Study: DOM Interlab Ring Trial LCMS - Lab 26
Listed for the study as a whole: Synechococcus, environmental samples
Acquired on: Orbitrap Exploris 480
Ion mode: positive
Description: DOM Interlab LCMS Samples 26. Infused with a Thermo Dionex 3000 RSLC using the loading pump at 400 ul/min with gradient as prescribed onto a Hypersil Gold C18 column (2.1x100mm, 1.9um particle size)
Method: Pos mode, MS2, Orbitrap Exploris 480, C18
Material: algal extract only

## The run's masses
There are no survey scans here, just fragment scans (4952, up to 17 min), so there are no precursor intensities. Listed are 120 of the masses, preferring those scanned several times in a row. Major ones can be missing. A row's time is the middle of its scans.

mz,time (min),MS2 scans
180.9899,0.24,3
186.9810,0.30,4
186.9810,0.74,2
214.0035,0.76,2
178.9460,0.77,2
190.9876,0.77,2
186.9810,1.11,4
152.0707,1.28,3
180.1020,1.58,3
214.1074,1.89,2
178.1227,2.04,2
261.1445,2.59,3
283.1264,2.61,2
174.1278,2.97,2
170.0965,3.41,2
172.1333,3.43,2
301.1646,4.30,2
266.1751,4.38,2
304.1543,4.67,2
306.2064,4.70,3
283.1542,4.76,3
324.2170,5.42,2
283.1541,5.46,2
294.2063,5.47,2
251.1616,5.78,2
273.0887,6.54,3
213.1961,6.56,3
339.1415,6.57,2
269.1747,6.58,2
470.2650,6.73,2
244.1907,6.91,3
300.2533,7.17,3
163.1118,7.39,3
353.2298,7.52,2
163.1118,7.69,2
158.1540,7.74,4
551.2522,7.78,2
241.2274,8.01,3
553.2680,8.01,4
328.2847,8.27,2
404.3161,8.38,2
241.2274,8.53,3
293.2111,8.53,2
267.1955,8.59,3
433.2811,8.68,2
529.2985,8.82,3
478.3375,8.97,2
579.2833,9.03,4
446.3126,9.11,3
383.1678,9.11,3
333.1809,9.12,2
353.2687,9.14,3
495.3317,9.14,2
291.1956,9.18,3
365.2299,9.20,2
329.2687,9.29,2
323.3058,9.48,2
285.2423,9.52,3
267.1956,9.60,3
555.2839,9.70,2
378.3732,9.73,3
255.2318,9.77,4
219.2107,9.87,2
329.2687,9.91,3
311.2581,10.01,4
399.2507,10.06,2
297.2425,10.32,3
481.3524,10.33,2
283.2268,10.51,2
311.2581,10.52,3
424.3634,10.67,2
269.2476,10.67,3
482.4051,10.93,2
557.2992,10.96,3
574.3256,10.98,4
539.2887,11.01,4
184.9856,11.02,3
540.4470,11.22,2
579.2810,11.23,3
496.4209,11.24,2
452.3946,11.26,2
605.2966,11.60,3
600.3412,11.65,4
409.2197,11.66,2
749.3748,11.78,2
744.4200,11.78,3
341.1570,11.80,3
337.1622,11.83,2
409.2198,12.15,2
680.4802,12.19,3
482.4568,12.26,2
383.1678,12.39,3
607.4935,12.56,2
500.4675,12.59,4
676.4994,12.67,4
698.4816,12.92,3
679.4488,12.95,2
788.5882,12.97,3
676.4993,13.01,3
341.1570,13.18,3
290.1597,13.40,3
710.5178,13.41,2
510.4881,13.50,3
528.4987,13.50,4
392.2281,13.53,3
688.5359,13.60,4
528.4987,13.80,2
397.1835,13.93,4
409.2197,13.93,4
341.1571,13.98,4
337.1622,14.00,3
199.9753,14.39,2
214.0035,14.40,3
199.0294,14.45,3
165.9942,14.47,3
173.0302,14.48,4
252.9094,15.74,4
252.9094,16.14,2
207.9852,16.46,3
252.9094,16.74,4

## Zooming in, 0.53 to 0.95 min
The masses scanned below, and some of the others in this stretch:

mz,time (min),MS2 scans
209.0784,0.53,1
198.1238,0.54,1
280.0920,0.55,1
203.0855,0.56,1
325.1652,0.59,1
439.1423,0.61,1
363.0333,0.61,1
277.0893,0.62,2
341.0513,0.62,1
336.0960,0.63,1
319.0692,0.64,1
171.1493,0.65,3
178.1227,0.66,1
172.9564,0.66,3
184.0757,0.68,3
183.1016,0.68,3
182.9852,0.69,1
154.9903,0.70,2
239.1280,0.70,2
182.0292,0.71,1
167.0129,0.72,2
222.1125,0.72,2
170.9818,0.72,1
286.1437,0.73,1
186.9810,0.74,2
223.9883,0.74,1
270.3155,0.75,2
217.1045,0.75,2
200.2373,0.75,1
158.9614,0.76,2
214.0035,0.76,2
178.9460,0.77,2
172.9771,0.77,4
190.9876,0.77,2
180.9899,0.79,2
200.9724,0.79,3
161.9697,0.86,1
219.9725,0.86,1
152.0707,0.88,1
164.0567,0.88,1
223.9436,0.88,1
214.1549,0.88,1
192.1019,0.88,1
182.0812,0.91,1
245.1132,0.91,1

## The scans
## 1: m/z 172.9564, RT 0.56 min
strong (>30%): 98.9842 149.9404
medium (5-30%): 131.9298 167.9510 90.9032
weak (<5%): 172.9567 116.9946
Reads as inorganic or metal-containing ion.

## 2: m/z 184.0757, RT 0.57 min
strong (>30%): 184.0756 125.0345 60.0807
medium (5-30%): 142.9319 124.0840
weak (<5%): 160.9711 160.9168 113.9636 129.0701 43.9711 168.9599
Reads as inorganic or metal-containing ion. A better scan would help confirm this.

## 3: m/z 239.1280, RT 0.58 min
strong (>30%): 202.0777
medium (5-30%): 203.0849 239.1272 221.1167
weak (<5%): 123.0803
Best ion formula, uncertain: C13H19O4+. The call may need more than this one scan. Some main peaks are unassigned, so the spectrum may be mixed.

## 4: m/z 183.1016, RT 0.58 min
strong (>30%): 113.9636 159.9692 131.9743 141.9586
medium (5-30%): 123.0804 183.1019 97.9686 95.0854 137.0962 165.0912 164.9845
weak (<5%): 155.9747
Ion formula C10H15O3+; adduct and structure open. A better scan would help confirm this. Some main peaks are unassigned, so the spectrum may be mixed.

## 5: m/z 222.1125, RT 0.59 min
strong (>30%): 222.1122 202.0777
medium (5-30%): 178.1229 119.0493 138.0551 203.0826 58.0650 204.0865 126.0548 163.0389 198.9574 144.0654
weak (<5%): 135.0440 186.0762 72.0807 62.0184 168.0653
Best ion formula, uncertain: C12H16NO3+. Another ion of the same compound would help confirm this.

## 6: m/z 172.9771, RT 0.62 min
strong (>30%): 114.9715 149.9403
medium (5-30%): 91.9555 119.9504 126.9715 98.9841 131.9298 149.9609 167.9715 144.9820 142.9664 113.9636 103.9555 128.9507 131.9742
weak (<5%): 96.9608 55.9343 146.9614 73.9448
Reads as inorganic or metal-containing ion.

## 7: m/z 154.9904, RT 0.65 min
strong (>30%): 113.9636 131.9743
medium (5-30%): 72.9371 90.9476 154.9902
Reads as inorganic or metal-containing ion.

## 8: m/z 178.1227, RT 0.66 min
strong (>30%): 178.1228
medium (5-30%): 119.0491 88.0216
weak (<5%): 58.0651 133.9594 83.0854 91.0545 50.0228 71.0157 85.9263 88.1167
Ion formula C11H16NO+; adduct and structure open. A better scan would help confirm this.
Peaks:
- 178.1228: C11H16NO+ precursor
- 119.0491: C8H7O+ (C3H9N lost)
- 91.0545: C7H7+ (C4H9NO lost)
- 83.0854: C6H11+ (C5H5NO lost)
- 58.0651: C3H8N+ (C8H8O lost)
Chance of each structure for C11H16NO [M]+:
- (3-formylphenyl)methyl-trimethylazanium, C[N+](C)(C)Cc1cccc(C=O)c1 (0.31)
- (2-formylphenyl)methyl-trimethylazanium, C[N+](C)(C)Cc1ccccc1C=O (0.25)
- trimethyl(phenacyl)azanium, C[N+](C)(C)CC(=O)c1ccccc1 (0.14)
- (4-formylphenyl)methyl-trimethylazanium, C[N+](C)(C)Cc1ccc(C=O)cc1 (0.03)
- other (0.27)

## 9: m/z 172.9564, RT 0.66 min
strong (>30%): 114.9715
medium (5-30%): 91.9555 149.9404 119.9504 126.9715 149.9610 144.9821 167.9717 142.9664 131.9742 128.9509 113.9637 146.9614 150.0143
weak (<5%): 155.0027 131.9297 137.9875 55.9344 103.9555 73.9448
Reads as inorganic or metal-containing ion.

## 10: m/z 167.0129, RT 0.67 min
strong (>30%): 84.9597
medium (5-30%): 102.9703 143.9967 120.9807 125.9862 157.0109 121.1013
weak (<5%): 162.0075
Reads as inorganic or metal-containing ion.

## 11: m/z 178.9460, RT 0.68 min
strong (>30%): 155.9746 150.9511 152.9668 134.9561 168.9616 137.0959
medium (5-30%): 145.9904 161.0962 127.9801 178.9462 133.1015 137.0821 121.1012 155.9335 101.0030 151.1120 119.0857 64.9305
Reads as iron adduct ion (FeC3H7O3S+).

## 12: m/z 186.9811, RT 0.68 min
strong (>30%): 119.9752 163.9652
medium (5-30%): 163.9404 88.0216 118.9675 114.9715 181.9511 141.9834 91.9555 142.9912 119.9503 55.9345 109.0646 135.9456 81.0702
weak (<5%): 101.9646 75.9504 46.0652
Reads as inorganic or metal-containing ion.

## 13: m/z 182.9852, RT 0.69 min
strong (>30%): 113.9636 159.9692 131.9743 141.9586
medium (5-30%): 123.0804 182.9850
Reads as inorganic or metal-containing ion.

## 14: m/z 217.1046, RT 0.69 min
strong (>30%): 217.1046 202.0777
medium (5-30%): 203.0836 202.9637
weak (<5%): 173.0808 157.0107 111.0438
Reads as inorganic or metal-containing ion. A better scan would help confirm this.

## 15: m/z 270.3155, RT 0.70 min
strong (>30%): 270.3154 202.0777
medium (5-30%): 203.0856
Best ion formula, uncertain: C18H40N+.

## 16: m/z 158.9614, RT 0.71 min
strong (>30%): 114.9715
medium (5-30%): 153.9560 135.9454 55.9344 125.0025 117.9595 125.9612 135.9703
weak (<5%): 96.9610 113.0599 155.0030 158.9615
Reads as salt cluster ion.

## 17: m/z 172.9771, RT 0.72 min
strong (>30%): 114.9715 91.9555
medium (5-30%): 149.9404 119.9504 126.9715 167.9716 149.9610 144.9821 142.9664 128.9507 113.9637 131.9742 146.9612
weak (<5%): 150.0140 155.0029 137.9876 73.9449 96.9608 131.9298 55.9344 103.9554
Reads as inorganic or metal-containing ion.

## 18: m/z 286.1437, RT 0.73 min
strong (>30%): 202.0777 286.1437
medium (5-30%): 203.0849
Best ion formula, uncertain: C17H20NO3+.

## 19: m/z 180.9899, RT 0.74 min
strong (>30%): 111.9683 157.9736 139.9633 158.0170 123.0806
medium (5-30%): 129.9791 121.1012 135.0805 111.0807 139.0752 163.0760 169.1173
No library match. Formula: undetermined.

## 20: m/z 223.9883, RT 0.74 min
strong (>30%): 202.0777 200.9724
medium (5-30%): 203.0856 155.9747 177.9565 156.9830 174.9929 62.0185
Reads as metal adduct ion.

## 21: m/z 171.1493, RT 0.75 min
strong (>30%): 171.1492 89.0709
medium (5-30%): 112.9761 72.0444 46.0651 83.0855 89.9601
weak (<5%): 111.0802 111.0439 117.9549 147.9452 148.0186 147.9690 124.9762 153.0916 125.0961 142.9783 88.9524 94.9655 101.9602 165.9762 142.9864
C9H19N2O+; most likely C9H18N2O as [M+H]+. No structure assigned.
Peaks:
- 171.1492: C9H19N2O+ precursor
- 125.0961: C8H13O+ (CH6N2 lost)
- 111.0802: C7H11O+ (C2H8N2 lost)
- 89.0709: C3H9N2O+ (C6H10 lost)
- 83.0855: C6H11+ (C3H8N2O lost)
- 72.0444: C3H6NO+ (C6H13N lost)
- 46.0651: C2H8N+ (C7H11NO lost)

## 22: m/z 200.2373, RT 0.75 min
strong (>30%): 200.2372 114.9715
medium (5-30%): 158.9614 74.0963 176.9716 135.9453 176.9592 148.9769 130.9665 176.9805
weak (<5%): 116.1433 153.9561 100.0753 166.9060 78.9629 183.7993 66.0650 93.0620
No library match. Formula: undetermined. Small ions: 116.1433 C7H18N+, 74.0963 C4H12N+.

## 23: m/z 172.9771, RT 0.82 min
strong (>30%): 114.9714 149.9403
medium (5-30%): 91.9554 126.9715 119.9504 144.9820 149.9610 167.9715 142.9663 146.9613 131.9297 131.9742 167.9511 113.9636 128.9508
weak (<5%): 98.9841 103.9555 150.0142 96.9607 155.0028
Reads as inorganic or metal-containing ion.

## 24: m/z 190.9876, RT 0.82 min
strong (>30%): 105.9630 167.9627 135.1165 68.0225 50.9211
Reads as inorganic or metal-containing ion.

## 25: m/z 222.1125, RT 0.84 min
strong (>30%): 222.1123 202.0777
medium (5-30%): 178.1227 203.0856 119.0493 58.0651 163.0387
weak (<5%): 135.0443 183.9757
Best ion formula, uncertain: C12H16NO3+. Another ion of the same compound would help confirm this.

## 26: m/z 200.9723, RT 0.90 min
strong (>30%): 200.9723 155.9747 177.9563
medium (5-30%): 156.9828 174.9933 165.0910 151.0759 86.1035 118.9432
Reads as inorganic or metal-containing ion.

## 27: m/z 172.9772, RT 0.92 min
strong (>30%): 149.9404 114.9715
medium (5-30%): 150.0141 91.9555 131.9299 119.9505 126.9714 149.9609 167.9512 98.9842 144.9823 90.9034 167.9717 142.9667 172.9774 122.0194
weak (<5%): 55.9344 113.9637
Reads as inorganic or metal-containing ion.

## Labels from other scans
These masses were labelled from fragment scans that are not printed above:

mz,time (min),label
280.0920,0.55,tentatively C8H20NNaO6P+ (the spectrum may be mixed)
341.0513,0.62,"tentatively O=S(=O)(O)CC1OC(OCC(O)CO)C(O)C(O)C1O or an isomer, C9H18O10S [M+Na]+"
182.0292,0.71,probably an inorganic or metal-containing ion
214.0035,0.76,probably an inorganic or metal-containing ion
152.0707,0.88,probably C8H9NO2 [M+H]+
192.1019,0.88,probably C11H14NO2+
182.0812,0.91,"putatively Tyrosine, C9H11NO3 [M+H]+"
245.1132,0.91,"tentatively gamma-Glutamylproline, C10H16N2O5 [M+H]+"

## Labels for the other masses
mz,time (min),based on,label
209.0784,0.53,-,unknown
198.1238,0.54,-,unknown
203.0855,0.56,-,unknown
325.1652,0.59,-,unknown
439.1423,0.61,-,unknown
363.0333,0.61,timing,probably [M+2Na-H]+ of the molecule that gives 341.0513 (tentatively O=S(=O)(O)CC1OC(OCC(O)CO)C(O)C(O)C1O or an isomer)
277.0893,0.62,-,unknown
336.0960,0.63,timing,probably [M+NH4]+ of the molecule that gives 341.0513 (tentatively O=S(=O)(O)CC1OC(OCC(O)CO)C(O)C(O)C1O or an isomer)
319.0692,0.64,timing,probably [M+H]+ of the molecule that gives 341.0513 (tentatively O=S(=O)(O)CC1OC(OCC(O)CO)C(O)C(O)C1O or an isomer)
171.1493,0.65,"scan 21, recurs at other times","probably C9H18N2O [M+H]+ (perhaps background, or a peak's tail)"
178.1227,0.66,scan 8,probably C11H16NO+
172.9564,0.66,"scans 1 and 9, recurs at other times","probably an inorganic or metal-containing ion (perhaps background, or a peak's tail)"
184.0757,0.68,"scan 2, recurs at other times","probably an inorganic or metal-containing ion (perhaps background, or a peak's tail)"
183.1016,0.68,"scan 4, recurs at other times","probably C10H15O3+ (the spectrum may be mixed) (perhaps background, or a peak's tail)"
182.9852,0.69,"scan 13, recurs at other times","probably an inorganic or metal-containing ion (perhaps background, or a peak's tail)"
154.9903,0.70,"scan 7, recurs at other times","probably an inorganic or metal-containing ion (perhaps background, or a peak's tail)"
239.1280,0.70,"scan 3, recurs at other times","tentatively C13H19O4+ (the spectrum may be mixed) (perhaps background, or a peak's tail)"
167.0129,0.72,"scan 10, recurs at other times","probably an inorganic or metal-containing ion (perhaps background, or a peak's tail)"
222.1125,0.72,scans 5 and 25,tentatively C12H16NO3+
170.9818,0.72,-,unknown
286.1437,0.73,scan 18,tentatively C17H20NO3+
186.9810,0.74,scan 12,probably an inorganic or metal-containing ion
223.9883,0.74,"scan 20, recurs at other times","probably a metal adduct ion (perhaps background, or a peak's tail)"
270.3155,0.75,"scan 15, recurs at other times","tentatively C18H40N+ (perhaps background, or a peak's tail)"
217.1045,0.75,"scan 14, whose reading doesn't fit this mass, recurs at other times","unknown (perhaps background, or a peak's tail)"
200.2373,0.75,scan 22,unknown
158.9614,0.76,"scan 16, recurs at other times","probably a salt cluster ion (perhaps background, or a peak's tail)"
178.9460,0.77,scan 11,probably an iron adduct ion
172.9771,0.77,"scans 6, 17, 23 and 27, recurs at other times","probably an inorganic or metal-containing ion (perhaps background, or a peak's tail)"
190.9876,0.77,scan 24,probably an inorganic or metal-containing ion
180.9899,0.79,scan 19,unknown
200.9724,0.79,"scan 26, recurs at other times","probably an inorganic or metal-containing ion (perhaps background, or a peak's tail)"
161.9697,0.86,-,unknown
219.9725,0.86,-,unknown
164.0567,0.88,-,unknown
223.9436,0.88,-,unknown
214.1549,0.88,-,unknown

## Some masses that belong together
- At 0.62 min, 4 masses probably come from one molecule, tentatively O=S(=O)(O)CC1OC(OCC(O)CO)C(O)C(O)C1O or an isomer (C9H18O10S): 341.0513 [M+Na]+, 319.0692 [M+H]+, 336.0960 [M+NH4]+ and 363.0333 [M+2Na-H]+.